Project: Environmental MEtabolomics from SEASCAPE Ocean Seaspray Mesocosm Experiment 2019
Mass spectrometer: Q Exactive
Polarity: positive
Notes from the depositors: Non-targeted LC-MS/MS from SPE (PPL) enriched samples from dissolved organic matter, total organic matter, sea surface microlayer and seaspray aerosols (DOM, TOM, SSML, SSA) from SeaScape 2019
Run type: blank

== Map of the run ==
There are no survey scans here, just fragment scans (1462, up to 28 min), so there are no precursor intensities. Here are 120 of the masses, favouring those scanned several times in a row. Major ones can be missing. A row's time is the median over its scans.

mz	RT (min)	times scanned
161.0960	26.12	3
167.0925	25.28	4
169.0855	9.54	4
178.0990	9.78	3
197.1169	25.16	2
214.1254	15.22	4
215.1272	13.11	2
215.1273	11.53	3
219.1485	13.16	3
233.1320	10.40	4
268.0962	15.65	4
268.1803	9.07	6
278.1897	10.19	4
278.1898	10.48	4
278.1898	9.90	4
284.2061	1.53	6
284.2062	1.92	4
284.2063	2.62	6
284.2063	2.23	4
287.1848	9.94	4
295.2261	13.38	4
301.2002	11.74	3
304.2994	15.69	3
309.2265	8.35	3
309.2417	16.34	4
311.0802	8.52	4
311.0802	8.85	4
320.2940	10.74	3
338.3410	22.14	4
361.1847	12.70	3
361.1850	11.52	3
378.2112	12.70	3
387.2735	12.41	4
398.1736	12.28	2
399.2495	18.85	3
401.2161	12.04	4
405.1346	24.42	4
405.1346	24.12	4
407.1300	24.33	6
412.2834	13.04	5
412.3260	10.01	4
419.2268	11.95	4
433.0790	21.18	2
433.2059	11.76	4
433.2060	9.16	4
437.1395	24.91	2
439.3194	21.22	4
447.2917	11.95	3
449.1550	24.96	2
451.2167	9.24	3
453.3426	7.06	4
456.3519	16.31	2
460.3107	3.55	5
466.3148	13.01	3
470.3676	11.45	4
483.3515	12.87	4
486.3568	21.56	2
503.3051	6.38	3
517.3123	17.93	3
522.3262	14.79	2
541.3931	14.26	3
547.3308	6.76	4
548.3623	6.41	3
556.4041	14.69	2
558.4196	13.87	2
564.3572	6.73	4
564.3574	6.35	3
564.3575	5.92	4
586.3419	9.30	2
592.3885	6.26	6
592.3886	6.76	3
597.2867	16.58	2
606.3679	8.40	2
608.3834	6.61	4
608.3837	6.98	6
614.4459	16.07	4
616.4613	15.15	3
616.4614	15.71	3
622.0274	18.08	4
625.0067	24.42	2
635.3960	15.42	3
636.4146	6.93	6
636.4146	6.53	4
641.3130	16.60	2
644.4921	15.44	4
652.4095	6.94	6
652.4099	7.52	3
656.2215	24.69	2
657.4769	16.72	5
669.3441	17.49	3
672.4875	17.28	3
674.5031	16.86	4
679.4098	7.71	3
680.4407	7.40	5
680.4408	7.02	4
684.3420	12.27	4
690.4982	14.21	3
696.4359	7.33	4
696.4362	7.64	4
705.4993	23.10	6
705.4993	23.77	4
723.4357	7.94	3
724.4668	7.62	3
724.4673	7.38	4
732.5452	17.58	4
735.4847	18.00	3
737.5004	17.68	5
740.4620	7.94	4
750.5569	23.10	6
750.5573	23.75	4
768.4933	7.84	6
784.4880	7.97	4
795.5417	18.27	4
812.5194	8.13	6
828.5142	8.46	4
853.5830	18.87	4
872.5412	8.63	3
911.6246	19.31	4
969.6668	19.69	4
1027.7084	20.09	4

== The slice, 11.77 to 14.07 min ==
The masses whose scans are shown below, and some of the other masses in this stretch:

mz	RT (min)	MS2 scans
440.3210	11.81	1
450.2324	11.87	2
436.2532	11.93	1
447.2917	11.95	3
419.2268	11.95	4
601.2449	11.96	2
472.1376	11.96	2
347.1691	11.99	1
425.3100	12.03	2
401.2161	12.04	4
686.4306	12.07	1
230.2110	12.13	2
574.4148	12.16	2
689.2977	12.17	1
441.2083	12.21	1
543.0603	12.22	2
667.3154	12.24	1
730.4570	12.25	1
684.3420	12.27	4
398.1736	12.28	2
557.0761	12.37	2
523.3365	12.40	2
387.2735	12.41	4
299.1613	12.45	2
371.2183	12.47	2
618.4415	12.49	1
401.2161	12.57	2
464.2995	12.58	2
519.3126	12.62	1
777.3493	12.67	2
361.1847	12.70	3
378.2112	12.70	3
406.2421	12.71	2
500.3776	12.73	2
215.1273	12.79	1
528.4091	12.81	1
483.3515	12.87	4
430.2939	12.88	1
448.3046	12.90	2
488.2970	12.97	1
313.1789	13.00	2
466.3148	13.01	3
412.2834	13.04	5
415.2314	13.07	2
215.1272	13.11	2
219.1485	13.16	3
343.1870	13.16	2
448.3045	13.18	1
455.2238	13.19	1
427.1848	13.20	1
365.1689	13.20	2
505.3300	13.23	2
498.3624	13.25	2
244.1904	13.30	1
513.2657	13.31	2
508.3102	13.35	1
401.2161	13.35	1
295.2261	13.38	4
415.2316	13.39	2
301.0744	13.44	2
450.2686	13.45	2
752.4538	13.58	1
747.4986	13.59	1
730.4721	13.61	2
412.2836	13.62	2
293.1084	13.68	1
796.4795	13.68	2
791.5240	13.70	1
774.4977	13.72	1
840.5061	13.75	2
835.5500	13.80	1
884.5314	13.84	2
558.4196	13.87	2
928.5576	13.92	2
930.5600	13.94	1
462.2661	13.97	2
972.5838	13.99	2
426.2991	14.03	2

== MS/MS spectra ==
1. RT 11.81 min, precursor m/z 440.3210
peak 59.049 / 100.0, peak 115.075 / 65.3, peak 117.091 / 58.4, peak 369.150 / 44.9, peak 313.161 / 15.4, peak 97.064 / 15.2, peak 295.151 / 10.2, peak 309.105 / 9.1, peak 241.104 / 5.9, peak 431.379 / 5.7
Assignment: C21H46NO8+; most likely C21H42O8 as [M+NH4]+. No structure assigned. A better scan would help confirm this.
Peaks: 59.049 = C3H7O+; 97.064 = C6H9O+; 115.075 = C6H11O2+; 117.091 = C6H13O2+
Candidates for C21H42O8 [M+NH4]+, with the chance of each: 0.09 CC(O)COC(C)COC(C)COC(C)COC(C)COC(C)COCC1CO1 (in silico); 0.03 CC(=O)COC(C)COC(C)COC(C)COC(C)COC(C)COC(C)CO (in silico); 0.88 not listed

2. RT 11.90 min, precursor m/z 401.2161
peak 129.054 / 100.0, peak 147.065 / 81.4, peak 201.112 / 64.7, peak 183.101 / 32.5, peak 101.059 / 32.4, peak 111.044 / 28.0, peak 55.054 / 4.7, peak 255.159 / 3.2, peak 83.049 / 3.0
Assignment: Composition C20H33O8+; not identified further. Likely class: Carboxylic acids and derivatives.
Peaks: 55.054 = C4H7+; 101.059 = C5H9O2+; 111.044 = C6H7O2+; 129.054 = C6H9O3+; 147.065 = C6H11O4+; 183.101 = C10H15O3+; 201.112 = C10H17O4+

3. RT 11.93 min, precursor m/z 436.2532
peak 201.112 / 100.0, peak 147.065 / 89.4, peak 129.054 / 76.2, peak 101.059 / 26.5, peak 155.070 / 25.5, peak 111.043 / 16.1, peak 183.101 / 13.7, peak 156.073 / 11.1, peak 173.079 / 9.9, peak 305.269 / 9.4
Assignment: [M+NH4]+ of C20H34O9; a weak lead is (AA-BD)2 linear, O=C(O)CCCCC(=O)OCCCCOC(=O)CCCCC(=O)OCCCCO or something close to it. Another ion of the same compound would help confirm this.
Peaks: 101.059 = C5H9O2+; 111.043 = C6H7O2+; 129.054 = C6H9O3+; 147.065 = C6H11O4+; 155.070 = C8H11O3+; 173.079 = C8H13O4+; 183.101 = C10H15O3+; 201.112 = C10H17O4+

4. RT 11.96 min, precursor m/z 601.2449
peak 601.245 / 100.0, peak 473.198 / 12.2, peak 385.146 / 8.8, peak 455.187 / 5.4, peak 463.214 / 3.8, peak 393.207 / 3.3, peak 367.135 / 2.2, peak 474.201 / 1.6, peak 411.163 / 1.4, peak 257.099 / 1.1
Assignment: C26H42NaO14+; most likely C26H42O14 as [M+Na]+. No structure assigned. Likely class: Carboxylic acids and derivatives.
Peaks: 257.099 = C10H18NaO6+; 367.135 = C16H24NaO8+; 385.146 = C16H26NaO9+; 393.207 = C16H34NaO9+; 455.187 = C20H32NaO10+; 463.214 = C19H36NaO11+; 473.198 = C20H34NaO11+; 601.245 = C26H42NaO14+ precursor
Candidates for C26H42O14 [M+Na]+, with the chance of each: 0.15 O=C(O)CCCCC(=O)OCCOCCOC(=O)CCCCC(=O)OCCOCCOC(=O)CCCCC(=O)O (in silico); 0.85 not listed

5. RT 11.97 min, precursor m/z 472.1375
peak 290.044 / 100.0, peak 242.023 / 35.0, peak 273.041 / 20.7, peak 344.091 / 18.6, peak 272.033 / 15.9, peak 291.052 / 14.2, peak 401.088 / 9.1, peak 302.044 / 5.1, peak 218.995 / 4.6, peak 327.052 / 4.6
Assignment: Formula candidates: C19H26N3O9S+ 0.12.

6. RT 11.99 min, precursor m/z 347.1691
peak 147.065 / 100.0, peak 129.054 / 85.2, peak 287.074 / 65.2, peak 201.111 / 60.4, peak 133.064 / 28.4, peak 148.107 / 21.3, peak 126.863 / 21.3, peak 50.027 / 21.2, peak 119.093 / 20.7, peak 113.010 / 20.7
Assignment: Best ion formula, uncertain: C16H27O8+. Another ion of the same compound would help confirm this.

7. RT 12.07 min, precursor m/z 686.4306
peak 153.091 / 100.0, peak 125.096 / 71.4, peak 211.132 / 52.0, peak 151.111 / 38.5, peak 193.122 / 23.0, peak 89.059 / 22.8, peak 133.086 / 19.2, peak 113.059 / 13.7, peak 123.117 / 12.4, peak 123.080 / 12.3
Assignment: Formula candidates: C32H64NO14+ 0.84. If right, neutral C32H60O14, [M+NH4]+. If C32H64NO14+: fragments: 211.132 C12H19O3+, 193.122 C12H17O2+, 153.091 C9H13O2+, 151.111 C10H15O+, 133.086 C6H13O3+, 125.096 C8H13O+, 123.117 C9H15+, 123.080 C8H11O+, 113.059 C6H9O2+, 89.059 C4H9O2+.

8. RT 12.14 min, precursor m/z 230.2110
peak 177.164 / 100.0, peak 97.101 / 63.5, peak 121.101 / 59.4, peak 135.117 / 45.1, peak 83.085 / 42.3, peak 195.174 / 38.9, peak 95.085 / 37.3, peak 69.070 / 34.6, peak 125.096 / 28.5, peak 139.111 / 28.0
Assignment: C13H28NO2+; most likely C13H27NO2 as [M+H]+. No structure assigned.
Peaks: 69.070 = C5H9+; 83.085 = C6H11+; 95.085 = C7H11+; 97.101 = C7H13+; 121.101 = C9H13+; 125.096 = C8H13O+; 135.117 = C10H15+; 177.164 = C13H21+ (loss of 2 H2O + NH3); 195.174 = C13H23O+ (loss of H2O + NH3)
Candidates for C13H27NO2 [M+H]+, with the chance of each: 0.07 NC(=O)CCCCCCCCCCCCO (in silico); 0.05 13-amino-tridecanoic acid, NCCCCCCCCCCCCC(=O)O; 0.05 12-aminotridecanoic acid, CC(N)CCCCCCCCCCC(=O)O; 0.83 not listed

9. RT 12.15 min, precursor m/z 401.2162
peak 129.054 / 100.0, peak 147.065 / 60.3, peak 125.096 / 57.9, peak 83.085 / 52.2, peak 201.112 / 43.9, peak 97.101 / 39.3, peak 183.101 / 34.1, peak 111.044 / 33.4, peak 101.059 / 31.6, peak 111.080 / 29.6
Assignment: Composition C20H33O8+; not identified further.
Peaks: 83.085 = C6H11+; 97.101 = C7H13+; 101.059 = C5H9O2+; 111.044 = C6H7O2+; 111.080 = C7H11O+; 125.096 = C8H13O+; 129.054 = C6H9O3+; 147.065 = C6H11O4+; 183.101 = C10H15O3+; 201.112 = C10H17O4+

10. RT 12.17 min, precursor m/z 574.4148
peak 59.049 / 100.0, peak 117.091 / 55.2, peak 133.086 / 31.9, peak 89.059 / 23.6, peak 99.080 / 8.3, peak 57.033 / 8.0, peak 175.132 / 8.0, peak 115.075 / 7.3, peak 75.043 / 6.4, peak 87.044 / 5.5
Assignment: C27H60NO11+; most likely C27H56O11 as [M+NH4]+. No structure assigned.
Peaks: 57.033 = C3H5O+; 59.049 = C3H7O+; 75.043 = C3H7O2+; 87.044 = C4H7O2+; 89.059 = C4H9O2+; 99.080 = C6H11O+; 115.075 = C6H11O2+; 117.091 = C6H13O2+; 133.086 = C6H13O3+; 175.132 = C9H19O3+
Candidates for C27H56O11 [M+NH4]+, with the chance of each: 0.11 CC(CO)OCC(C)OCC(C)OCC(C)OCC(C)OCC(C)OCC(C)OCCOCCOCCO (in silico); 0.06 CC(O)COC(C)COC(C)COC(C)COC(C)COC(C)COC(C)COC(C)COC(CO)CO (in silico); 0.83 not listed

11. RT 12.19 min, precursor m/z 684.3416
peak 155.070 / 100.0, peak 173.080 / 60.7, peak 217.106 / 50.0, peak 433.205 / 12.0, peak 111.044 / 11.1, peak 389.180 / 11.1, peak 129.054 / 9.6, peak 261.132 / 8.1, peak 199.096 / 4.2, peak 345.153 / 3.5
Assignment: Composition C30H54NO16+; not identified further. Likely class: Carboxylic acids and derivatives.
Peaks: 111.044 = C6H7O2+; 129.054 = C6H9O3+; 155.070 = C8H11O3+; 173.080 = C8H13O4+; 199.096 = C10H15O4+; 217.106 = C10H17O5+; 261.132 = C12H21O6+; 389.180 = C18H29O9+; 433.205 = C20H33O10+

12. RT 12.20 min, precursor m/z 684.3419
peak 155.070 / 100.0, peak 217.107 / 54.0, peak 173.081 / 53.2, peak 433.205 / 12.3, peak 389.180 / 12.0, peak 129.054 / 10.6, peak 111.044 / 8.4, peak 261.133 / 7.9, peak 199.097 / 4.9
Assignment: C30H54NO16+; most likely C30H50O16 as [M+NH4]+. No structure assigned. Likely class: Carboxylic acids and derivatives.
Peaks: 111.044 = C6H7O2+; 129.054 = C6H9O3+; 155.070 = C8H11O3+; 173.081 = C8H13O4+; 199.097 = C10H15O4+; 217.107 = C10H17O5+; 261.133 = C12H21O6+; 389.180 = C18H29O9+; 433.205 = C20H33O10+

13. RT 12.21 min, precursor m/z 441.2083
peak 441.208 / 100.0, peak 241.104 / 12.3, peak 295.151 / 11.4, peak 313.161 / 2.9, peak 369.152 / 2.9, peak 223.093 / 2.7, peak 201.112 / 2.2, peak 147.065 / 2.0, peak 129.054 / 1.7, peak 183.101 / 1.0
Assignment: [M+Na]+ of C20H34O9; a weak lead is (AA-BD)2 linear, O=C(O)CCCCC(=O)OCCCCOC(=O)CCCCC(=O)OCCCCO or something close to it.
Peaks: 129.054 = C6H9O3+; 147.065 = C6H11O4+; 183.101 = C10H15O3+; 201.112 = C10H17O4+; 223.093 = C10H16NaO4+; 241.104 = C10H18NaO5+; 295.151 = C14H24NaO5+; 313.161 = C14H26NaO6+; 441.208 = C20H34NaO9+ precursor
Candidates for C20H34O9 [M+Na]+, with the chance of each: 0.39 (AA-BD)2 linear, O=C(O)CCCCC(=O)OCCCCOC(=O)CCCCC(=O)OCCCCO; 0.61 not listed

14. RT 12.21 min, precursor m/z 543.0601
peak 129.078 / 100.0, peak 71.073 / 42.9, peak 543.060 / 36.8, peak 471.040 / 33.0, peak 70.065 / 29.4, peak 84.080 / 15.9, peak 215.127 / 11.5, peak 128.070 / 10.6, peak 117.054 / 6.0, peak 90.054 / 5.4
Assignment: Low-mass fragments fit 128.070 C6H10NO2+, 117.054 C5H9O3+, 90.054 C3H8NO2+, 84.080 C5H10N+, 70.065 C4H8N+. Commonly read as 84.080 (lysine or pipecolate immonium), 70.065 (proline immonium), though other structures fit.

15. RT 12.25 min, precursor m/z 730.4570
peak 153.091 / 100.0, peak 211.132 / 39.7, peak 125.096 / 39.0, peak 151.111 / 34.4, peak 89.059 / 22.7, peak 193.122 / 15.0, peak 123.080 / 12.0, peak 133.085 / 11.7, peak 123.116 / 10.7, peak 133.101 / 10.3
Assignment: Low-mass fragments fit 153.091 C9H13O2+, 151.111 C10H15O+, 133.101 C10H13+, 133.085 C6H13O3+, 125.096 C8H13O+, 123.116 C9H15+, 123.080 C8H11O+, 89.059 C4H9O2+. Commonly read as 89.059 (polyethylene glycol unit), though other structures fit. Formula candidates: C38H65N3NaO9+ 0.44.

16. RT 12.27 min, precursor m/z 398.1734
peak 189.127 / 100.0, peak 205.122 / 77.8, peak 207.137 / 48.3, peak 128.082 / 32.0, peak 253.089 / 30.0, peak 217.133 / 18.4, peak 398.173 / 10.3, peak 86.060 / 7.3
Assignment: C18H28N3O5S+; most likely C18H27N3O5S as [M+H]+. No structure assigned.
Peaks: 86.060 = C4H8NO+; 128.082 = C5H10N3O+; 189.127 = C13H17O+; 205.122 = C13H17O2+; 207.137 = C13H19O2+; 217.133 = C13H17N2O+; 253.089 = C13H17O3S+; 398.173 = C18H28N3O5S+ precursor

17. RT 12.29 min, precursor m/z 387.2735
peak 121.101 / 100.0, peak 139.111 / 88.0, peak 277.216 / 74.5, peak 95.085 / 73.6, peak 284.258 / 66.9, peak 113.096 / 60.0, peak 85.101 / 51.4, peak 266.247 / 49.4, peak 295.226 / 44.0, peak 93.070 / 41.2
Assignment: Composition C21H39O6+; not identified further.
Peaks: 85.101 = C6H13+; 93.070 = C7H9+; 95.085 = C7H11+; 113.096 = C7H13O+; 121.101 = C9H13+; 139.111 = C9H15O+; 277.216 = C18H29O2+; 295.226 = C18H31O3+ (loss of C3H8O3)

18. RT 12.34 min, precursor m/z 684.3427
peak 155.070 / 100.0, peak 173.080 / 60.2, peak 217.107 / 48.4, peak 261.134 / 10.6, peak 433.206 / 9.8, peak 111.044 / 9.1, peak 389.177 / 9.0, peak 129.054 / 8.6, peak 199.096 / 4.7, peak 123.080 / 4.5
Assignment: C30H54NO16+; most likely C30H50O16 as [M+NH4]+. No structure assigned. Likely class: Carboxylic acids and derivatives.
Peaks: 111.044 = C6H7O2+; 123.080 = C8H11O+; 129.054 = C6H9O3+; 155.070 = C8H11O3+; 173.080 = C8H13O4+; 199.096 = C10H15O4+; 217.107 = C10H17O5+; 261.134 = C15H19NO3+•; 433.206 = C20H33O10+

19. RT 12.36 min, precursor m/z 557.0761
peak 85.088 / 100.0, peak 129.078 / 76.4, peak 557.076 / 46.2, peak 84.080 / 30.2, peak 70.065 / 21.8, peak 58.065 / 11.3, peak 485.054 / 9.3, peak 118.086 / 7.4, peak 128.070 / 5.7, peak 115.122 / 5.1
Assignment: Low-mass fragments fit 118.086 C5H12NO2+, 115.122 C6H15N2+, 84.080 C5H10N+, 70.065 C4H8N+, 58.065 C3H8N+. Commonly read as 84.080 (lysine or pipecolate immonium), 70.065 (proline immonium), though other structures fit.

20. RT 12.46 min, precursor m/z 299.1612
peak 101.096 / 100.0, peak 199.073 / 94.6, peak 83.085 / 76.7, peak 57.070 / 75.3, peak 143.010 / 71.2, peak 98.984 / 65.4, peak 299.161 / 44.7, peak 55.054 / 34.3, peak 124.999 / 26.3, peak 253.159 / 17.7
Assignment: Tentative: Bis(2-butoxyethyl) hydrogen phosphate (C12H27O6P, [M+H]+), OP(=O)(OCCOCCCC)OCCOCCCC, or a close isomer.
Peaks: 55.054 = C4H7+; 57.070 = C4H9+; 83.085 = C6H11+; 98.984 = H4O4P+; 101.096 = C6H13O+; 143.010 = C2H8O5P+; 199.073 = C6H16O5P+; 299.161 = C12H28O6P+ precursor

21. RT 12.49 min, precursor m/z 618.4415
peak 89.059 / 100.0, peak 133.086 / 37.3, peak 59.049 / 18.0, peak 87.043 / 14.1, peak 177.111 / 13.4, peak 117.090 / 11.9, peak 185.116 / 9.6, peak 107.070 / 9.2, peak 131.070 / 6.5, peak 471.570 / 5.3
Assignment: C29H64NO12+; most likely C29H60O12 as [M+NH4]+. No structure assigned. Likely class: Organooxygen compounds.
Peaks: 59.049 = C3H7O+; 87.043 = C4H7O2+; 89.059 = C4H9O2+; 107.070 = C4H11O3+; 117.090 = C6H13O2+; 131.070 = C6H11O3+; 133.086 = C6H13O3+; 177.111 = C8H17O4+; 185.116 = C10H17O3+
Candidates for C29H60O12 [M+NH4]+, with the chance of each: 0.09 CC(CO)OCC(C)OCC(C)OCC(C)OCC(C)OCC(C)OCC(C)OCCOCCOCCOCCO (in silico); 0.03 CC(O)COC(C)COC(C)COC(C)COC(C)COC(C)COC(C)COCCOCCOCCOCCO (in silico); 0.03 CCCCCCCOCCOCCOCCOCCOCCOCCOCCOCCOCCOCCOCCO; 0.85 not listed

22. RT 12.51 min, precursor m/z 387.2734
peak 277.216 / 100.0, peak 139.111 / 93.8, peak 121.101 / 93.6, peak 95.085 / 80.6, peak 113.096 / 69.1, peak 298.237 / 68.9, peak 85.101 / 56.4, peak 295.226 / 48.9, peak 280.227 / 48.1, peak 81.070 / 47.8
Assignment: Composition C21H39O6+; not identified further.
Peaks: 81.070 = C6H9+; 85.101 = C6H13+; 95.085 = C7H11+; 113.096 = C7H13O+; 121.101 = C9H13+; 139.111 = C9H15O+; 277.216 = C18H29O2+; 295.226 = C18H31O3+ (loss of C3H8O3)

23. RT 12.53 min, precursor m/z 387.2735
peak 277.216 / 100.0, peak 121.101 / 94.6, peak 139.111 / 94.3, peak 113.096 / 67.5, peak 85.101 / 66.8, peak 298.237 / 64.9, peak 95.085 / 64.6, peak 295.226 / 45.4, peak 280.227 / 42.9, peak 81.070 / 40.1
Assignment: Composition C21H39O6+; not identified further.
Peaks: 81.070 = C6H9+; 85.101 = C6H13+; 95.085 = C7H11+; 113.096 = C7H13O+; 121.101 = C9H13+; 139.111 = C9H15O+; 277.216 = C18H29O2+; 295.226 = C18H31O3+ (loss of C3H8O3)

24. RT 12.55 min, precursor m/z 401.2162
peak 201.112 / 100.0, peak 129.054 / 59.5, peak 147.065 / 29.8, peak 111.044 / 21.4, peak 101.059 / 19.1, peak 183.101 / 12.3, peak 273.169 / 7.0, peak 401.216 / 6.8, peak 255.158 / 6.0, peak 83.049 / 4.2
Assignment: Composition C20H33O8+; not identified further. Likely class: Carboxylic acids and derivatives.
Peaks: 83.049 = C5H7O+; 101.059 = C5H9O2+; 111.044 = C6H7O2+; 129.054 = C6H9O3+; 147.065 = C6H11O4+; 183.101 = C10H15O3+; 201.112 = C10H17O4+; 255.158 = C14H23O4+; 273.169 = C14H25O5+; 401.216 = C20H33O8+ precursor

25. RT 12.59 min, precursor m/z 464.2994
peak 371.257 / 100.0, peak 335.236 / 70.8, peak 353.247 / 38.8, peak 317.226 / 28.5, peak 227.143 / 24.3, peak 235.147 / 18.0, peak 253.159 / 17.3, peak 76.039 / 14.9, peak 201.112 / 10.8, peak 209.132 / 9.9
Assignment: [M+H]+ of C26H41NO6; a weak lead is 7-oxo-glycodeoxycholate, CC(CCC(=O)NCC(=O)O)C1CCC2C3C(=O)CC4CC(O)CCC4(C)C3CC(O)C12C or something close to it. Likely class: Steroids and steroid derivatives.
Peaks: 76.039 = C2H6NO2+; 201.112 = C10H17O4+; 209.132 = C16H17+; 227.143 = C16H19O+; 235.147 = C18H19+; 253.159 = C18H21O+; 317.226 = C24H29+; 335.236 = C24H31O+; 353.247 = C24H33O2+; 371.257 = C24H35O3+ (loss of C2H7NO3)
Candidates for C26H41NO6 [M+H]+, with the chance of each: 0.29 7-oxo-glycodeoxycholate, CC(CCC(=O)NCC(=O)O)C1CCC2C3C(=O)CC4CC(O)CCC4(C)C3CC(O)C12C; 0.71 not listed

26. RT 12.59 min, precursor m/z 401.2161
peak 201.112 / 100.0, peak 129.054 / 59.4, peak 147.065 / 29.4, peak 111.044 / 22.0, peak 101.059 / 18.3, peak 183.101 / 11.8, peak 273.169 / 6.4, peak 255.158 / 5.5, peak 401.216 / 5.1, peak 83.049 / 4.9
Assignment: Composition C20H33O8+; not identified further.
Peaks: 83.049 = C5H7O+; 101.059 = C5H9O2+; 111.044 = C6H7O2+; 129.054 = C6H9O3+; 147.065 = C6H11O4+; 183.101 = C10H15O3+; 201.112 = C10H17O4+; 255.158 = C14H23O4+; 273.169 = C14H25O5+; 401.216 = C20H33O8+ precursor

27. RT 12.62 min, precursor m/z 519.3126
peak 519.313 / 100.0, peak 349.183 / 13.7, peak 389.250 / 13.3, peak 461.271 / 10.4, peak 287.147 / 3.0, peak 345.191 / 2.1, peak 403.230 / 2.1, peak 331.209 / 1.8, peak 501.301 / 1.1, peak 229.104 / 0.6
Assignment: C24H48NaO10+; most likely C24H48O10 as [M+Na]+. No structure assigned. A better scan would help confirm this.
Peaks: 229.104 = C9H18NaO5+; 331.209 = C15H32NaO6+; 349.183 = C14H30NaO8+; 389.250 = C18H38NaO7+; 403.230 = C18H36NaO8+; 461.271 = C21H42NaO9+ (loss of C3H6O); 501.301 = C24H46NaO9+ (loss of H2O); 519.313 = C24H48NaO10+ precursor
Candidates for C24H48O10 [M+Na]+, with the chance of each: 0.11 CC(O)COC(C)COC(C)COC(C)COC(C)COC(C)COC(C)COCCC(=O)O; 0.04 CC(O)COC(C)COC(C)COC(C)COC(C)COC(C)COC(C)COC(C)C(=O)O (in silico); 0.85 not listed

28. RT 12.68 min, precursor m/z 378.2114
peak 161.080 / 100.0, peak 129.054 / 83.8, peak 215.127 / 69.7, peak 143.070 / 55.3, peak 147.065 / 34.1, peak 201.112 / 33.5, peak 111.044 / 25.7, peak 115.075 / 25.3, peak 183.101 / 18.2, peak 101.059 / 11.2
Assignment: C17H32NO8+; most likely C17H28O8 as [M+NH4]+. No structure assigned.
Peaks: 101.059 = C5H9O2+; 111.044 = C6H7O2+; 115.075 = C6H11O2+; 129.054 = C6H9O3+; 143.070 = C7H11O3+; 147.065 = C6H11O4+; 161.080 = C7H13O4+; 183.101 = C10H15O3+; 201.112 = C10H17O4+; 215.127 = C11H19O4+
Candidates for C17H28O8 [M+NH4]+, with the chance of each: 0.07 COC(=O)CCCCC(=O)OCCCCOC(=O)CCCCC(=O)O (in silico); 0.04 O=C(O)CCCCCC(=O)OCCCCOC(=O)CCCCC(=O)O (in silico); 0.89 not listed

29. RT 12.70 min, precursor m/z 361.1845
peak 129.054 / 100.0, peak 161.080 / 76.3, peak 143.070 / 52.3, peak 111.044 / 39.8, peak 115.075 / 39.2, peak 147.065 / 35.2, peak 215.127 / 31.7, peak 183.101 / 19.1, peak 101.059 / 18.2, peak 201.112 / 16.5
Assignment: Comes out with scan 28, and together they fit one molecule, C17H28O8, as [M+NH4]+ there and [M+H]+ here. The ion is then C17H29O8+.
Peaks: 101.059 = C5H9O2+; 111.044 = C6H7O2+; 115.075 = C6H11O2+; 129.054 = C6H9O3+; 143.070 = C7H11O3+; 147.065 = C6H11O4+; 161.080 = C7H13O4+; 183.101 = C10H15O3+; 201.112 = C10H17O4+; 215.127 = C11H19O4+

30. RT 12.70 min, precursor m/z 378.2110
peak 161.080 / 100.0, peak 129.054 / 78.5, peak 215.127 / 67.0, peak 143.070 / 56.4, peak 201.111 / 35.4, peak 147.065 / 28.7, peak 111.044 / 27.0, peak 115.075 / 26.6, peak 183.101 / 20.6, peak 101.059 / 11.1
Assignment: C17H32NO8+; most likely C17H28O8 as [M+NH4]+. No structure assigned. Likely class: Carboxylic acids and derivatives.
Peaks: 101.059 = C5H9O2+; 111.044 = C6H7O2+; 115.075 = C6H11O2+; 129.054 = C6H9O3+; 143.070 = C7H11O3+; 147.065 = C6H11O4+; 161.080 = C7H13O4+; 183.101 = C10H15O3+; 201.111 = C10H17O4+; 215.127 = C11H19O4+
Candidates for C17H28O8 [M+NH4]+, with the chance of each: 0.07 COC(=O)CCCCC(=O)OCCCCOC(=O)CCCCC(=O)O (in silico); 0.04 O=C(O)CCCCCC(=O)OCCCCOC(=O)CCCCC(=O)O (in silico); 0.89 not listed

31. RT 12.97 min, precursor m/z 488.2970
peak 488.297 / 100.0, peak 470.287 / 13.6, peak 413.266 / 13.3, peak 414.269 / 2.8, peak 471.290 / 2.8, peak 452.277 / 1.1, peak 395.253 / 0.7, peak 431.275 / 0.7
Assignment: Likely glycocholic acid, CC(CCC(=O)NCC(=O)O)C1CCC2C3C(O)CC4CC(O)CCC4(C)C3CC(O)C12C or a close isomer (C26H43NO6, [M+Na]+). Likely class: Steroids and steroid derivatives.
Peaks: 395.253 = C24H36NaO3+ (loss of C2H7NO3); 413.266 = C24H38NaO4+ (loss of C2H5NO2); 431.275 = C24H40NaO5+ (loss of C2H3NO); 470.287 = C26H41NNaO5+ (loss of H2O); 488.297 = C26H43NNaO6+ precursor
Candidates for C26H43NO6 [M+Na]+, with the chance of each: 0.39 glycocholic acid, CC(CCC(=O)NCC(=O)O)C1CCC2C3C(O)CC4CC(O)CCC4(C)C3CC(O)C12C; 0.11 CC(CCC(=O)NCC(=O)O)C1CCC2C3CC(O)C4CC(O)CCC4(C)C3CC(O)C12C; 0.05 CC(CCC(=O)NCC(=O)O)C1CCC2C3(O)CCC4CC(O)CCC4(C)C3CC(O)C12C; 0.45 not listed

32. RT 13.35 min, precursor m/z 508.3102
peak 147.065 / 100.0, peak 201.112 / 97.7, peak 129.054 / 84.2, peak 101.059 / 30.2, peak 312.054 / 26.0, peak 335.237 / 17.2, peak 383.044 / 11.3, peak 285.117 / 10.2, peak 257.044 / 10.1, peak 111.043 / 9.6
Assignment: Best ion formula, uncertain: C24H46NO10+.
Peaks: 101.059 = C5H9O2+; 111.043 = C6H7O2+; 129.054 = C6H9O3+; 147.065 = C6H11O4+; 201.112 = C10H17O4+; 285.117 = C10H21O9+
Candidates for C24H42O10 [M+NH4]+, with the chance of each: 0.12 O=C(CCCCC(=O)OCCCCOC(=O)CCCCC(=O)OCCCCO)OCCCCO; 0.88 not listed

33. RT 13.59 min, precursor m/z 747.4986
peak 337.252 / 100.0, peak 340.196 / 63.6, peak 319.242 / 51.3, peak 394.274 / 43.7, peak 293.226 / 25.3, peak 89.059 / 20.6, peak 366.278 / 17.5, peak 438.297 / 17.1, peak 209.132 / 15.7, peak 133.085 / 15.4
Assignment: Low-mass fragments fit 133.085 C6H13O3+, 89.059 C4H9O2+. Commonly read as 133.085 (polyethylene glycol unit), 89.059 (polyethylene glycol unit), though other structures fit.

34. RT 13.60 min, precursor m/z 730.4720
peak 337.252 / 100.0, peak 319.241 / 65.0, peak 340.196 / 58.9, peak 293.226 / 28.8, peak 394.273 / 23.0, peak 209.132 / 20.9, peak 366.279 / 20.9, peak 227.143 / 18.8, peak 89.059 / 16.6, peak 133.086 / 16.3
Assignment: Low-mass fragments fit 133.086 C6H13O3+, 89.059 C4H9O2+. Commonly read as 133.086 (polyethylene glycol unit), 89.059 (polyethylene glycol unit), though other structures fit.

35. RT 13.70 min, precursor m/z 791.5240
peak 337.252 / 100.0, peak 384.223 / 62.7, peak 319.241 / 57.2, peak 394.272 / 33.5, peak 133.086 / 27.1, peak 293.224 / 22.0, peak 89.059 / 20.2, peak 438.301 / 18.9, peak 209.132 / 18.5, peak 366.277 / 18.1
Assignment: Low-mass fragments fit 133.086 C6H13O3+, 89.059 C4H9O2+. Commonly read as 133.086 (polyethylene glycol unit), 89.059 (polyethylene glycol unit), though other structures fit.

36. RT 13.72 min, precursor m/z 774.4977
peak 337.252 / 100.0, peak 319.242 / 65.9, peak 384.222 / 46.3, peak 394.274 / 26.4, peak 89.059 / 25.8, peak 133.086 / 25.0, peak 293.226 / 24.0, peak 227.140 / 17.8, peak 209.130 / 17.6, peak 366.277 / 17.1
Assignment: Best ion formula, uncertain: C40H72NO13+.
Peaks: 89.059 = C4H9O2+; 133.086 = C6H13O3+; 293.226 = C22H29+; 319.242 = C24H31+; 337.252 = C24H33O+; 366.277 = C25H36NO+; 384.222 = C16H34NO9+

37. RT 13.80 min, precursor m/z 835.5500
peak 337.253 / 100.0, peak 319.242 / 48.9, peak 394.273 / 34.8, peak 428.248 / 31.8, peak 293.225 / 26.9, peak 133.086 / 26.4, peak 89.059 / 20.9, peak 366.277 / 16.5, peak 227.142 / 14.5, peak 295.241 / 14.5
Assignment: Low-mass fragments fit 133.086 C6H13O3+, 89.059 C4H9O2+. Commonly read as 133.086 (polyethylene glycol unit), 89.059 (polyethylene glycol unit), though other structures fit.

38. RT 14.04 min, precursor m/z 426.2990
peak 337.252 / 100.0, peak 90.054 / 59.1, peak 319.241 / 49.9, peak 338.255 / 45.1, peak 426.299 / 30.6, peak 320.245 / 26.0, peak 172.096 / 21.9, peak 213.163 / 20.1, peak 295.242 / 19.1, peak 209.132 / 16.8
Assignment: C27H40NO3+; most likely C27H43NO5 as [M+H-2H2O]+. No structure assigned. Likely class: Steroids and steroid derivatives.
Peaks: 90.054 = C3H8NO2+; 172.096 = C8H14NO3+; 209.132 = C16H17+; 213.163 = C16H21+; 295.242 = C22H31+; 319.241 = C24H31+; 337.252 = C24H33O+ (loss of C3H7NO2); 426.299 = C27H40NO3+ precursor

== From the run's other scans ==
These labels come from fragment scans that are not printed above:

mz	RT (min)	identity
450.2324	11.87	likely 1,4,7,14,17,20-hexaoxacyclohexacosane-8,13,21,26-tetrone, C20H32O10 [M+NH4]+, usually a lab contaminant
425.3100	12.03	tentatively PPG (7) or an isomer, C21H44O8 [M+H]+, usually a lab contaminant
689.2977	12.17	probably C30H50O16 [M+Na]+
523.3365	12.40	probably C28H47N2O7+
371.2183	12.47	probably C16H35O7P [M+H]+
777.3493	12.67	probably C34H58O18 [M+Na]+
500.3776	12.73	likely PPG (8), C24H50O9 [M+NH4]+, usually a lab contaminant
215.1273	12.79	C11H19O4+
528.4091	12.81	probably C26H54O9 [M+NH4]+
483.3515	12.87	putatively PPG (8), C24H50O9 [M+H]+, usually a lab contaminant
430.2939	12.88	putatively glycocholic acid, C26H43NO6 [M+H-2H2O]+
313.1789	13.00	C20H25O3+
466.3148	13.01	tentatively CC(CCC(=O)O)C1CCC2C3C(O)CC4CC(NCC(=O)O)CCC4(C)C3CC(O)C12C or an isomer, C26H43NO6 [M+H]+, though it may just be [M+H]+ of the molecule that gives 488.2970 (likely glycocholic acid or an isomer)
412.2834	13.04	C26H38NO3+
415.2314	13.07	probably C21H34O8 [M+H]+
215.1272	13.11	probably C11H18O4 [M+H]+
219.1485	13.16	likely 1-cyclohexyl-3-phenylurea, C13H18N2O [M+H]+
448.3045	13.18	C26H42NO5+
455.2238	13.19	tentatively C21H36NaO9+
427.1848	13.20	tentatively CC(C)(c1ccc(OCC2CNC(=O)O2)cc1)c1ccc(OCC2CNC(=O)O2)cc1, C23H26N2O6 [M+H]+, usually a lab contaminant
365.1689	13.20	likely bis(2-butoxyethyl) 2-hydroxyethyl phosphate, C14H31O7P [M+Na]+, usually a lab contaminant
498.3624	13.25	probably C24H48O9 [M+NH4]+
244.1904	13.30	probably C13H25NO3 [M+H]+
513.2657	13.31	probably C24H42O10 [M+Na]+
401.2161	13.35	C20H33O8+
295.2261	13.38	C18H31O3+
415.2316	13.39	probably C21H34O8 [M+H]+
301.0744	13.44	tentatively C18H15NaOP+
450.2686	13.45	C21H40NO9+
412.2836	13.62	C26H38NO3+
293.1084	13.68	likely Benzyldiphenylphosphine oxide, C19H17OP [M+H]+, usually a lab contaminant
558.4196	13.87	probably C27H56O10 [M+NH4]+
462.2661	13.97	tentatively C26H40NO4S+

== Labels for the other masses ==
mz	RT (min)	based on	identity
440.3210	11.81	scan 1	probably C21H42O8 [M+NH4]+
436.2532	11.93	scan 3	tentatively (AA-BD)2 linear or an isomer, C20H34O9 [M+NH4]+, usually a lab contaminant
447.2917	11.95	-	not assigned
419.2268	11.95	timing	probably [M+H]+ of the molecule that gives 436.2532 (tentatively (AA-BD)2 linear or an isomer), usually a lab contaminant
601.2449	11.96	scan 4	probably C26H42O14 [M+Na]+
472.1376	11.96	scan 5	not assigned
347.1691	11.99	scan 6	tentatively C16H27O8+
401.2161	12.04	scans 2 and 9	C20H33O8+
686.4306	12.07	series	likely a PEG-type polymer or detergent, in a series with steps of C2H4O
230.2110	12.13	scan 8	probably C13H27NO2 [M+H]+
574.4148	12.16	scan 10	probably C27H56O11 [M+NH4]+
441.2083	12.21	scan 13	tentatively (AA-BD)2 linear or an isomer, C20H34O9 [M+Na]+, usually a lab contaminant
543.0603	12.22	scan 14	not assigned
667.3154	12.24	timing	probably [M+H]+ of the molecule that gives 684.3420 (C30H50O16)
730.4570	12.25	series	likely a PEG-type polymer or detergent, in a series with steps of C2H4O
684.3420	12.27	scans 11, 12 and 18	probably C30H50O16 [M+NH4]+
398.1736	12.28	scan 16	probably C18H27N3O5S [M+H]+
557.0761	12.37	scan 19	not assigned
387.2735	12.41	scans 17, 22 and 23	C21H39O6+
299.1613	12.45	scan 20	tentatively Bis(2-butoxyethyl) hydrogen phosphate or an isomer, C12H27O6P [M+H]+, usually a lab contaminant
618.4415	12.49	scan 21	probably C29H60O12 [M+NH4]+
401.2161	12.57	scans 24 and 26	C20H33O8+
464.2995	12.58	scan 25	tentatively 7-oxo-glycodeoxycholate or an isomer, C26H41NO6 [M+H]+
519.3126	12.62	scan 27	probably C24H48O10 [M+Na]+
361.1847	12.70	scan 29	probably C17H28O8 [M+H]+
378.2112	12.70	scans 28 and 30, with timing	probably [M+NH4]+ of the molecule that gives 361.1847 (C17H28O8)
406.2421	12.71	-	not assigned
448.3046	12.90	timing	probably [M+H-H2O]+ of the molecule that gives 430.2939 (putatively glycocholic acid)
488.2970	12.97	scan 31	likely glycocholic acid or an isomer, C26H43NO6 [M+Na]+
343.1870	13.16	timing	probably [M+H]+ of the molecule that gives 365.1689 (likely bis(2-butoxyethyl) 2-hydroxyethyl phosphate), usually a lab contaminant
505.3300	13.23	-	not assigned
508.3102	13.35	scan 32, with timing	probably [M+NH4]+ of the molecule that gives 513.2657 (C24H42O10)
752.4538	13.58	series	likely a PEG-type polymer or detergent, in a series with steps of C2H4O
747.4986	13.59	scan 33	not assigned
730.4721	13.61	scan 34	not assigned
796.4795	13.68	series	likely a PEG-type polymer or detergent, in a series with steps of C2H4O
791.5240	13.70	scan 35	not assigned
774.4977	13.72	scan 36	tentatively C40H72NO13+
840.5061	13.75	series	likely a PEG-type polymer or detergent, in a series with steps of C2H4O
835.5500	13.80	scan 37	not assigned
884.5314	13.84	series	likely a PEG-type polymer or detergent, in a series with steps of C2H4O
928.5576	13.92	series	likely a PEG-type polymer or detergent, in a series with steps of C2H4O
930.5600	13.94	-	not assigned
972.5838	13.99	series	likely a PEG-type polymer or detergent, in a series with steps of C2H4O
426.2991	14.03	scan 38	probably C27H43NO5 [M+H-2H2O]+

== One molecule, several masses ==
- At 11.93 min, 2 masses probably come from one molecule, tentatively (AA-BD)2 linear or an isomer (C20H34O9), usually a lab contaminant: 436.2532 [M+NH4]+ and 419.2268 [M+H]+.
- At 12.27 min, 2 masses probably come from one molecule, C30H50O16: 684.3420 [M+NH4]+ and 667.3154 [M+H]+.
- At 12.70 min, 2 masses probably come from one molecule, C17H28O8: 361.1847 [M+H]+ and 378.2112 [M+NH4]+.
- At 12.88 min, 2 masses probably come from one molecule, putatively glycocholic acid (C26H43NO6): 430.2939 [M+H-2H2O]+ and 448.3046 [M+H-H2O]+.
- At 13.20 min, 2 masses probably come from one molecule, likely bis(2-butoxyethyl) 2-hydroxyethyl phosphate (C14H31O7P), usually a lab contaminant: 365.1689 [M+Na]+ and 343.1870 [M+H]+.
- At 13.31 min, 2 masses probably come from one molecule, C24H42O10: 513.2657 [M+Na]+ and 508.3102 [M+NH4]+.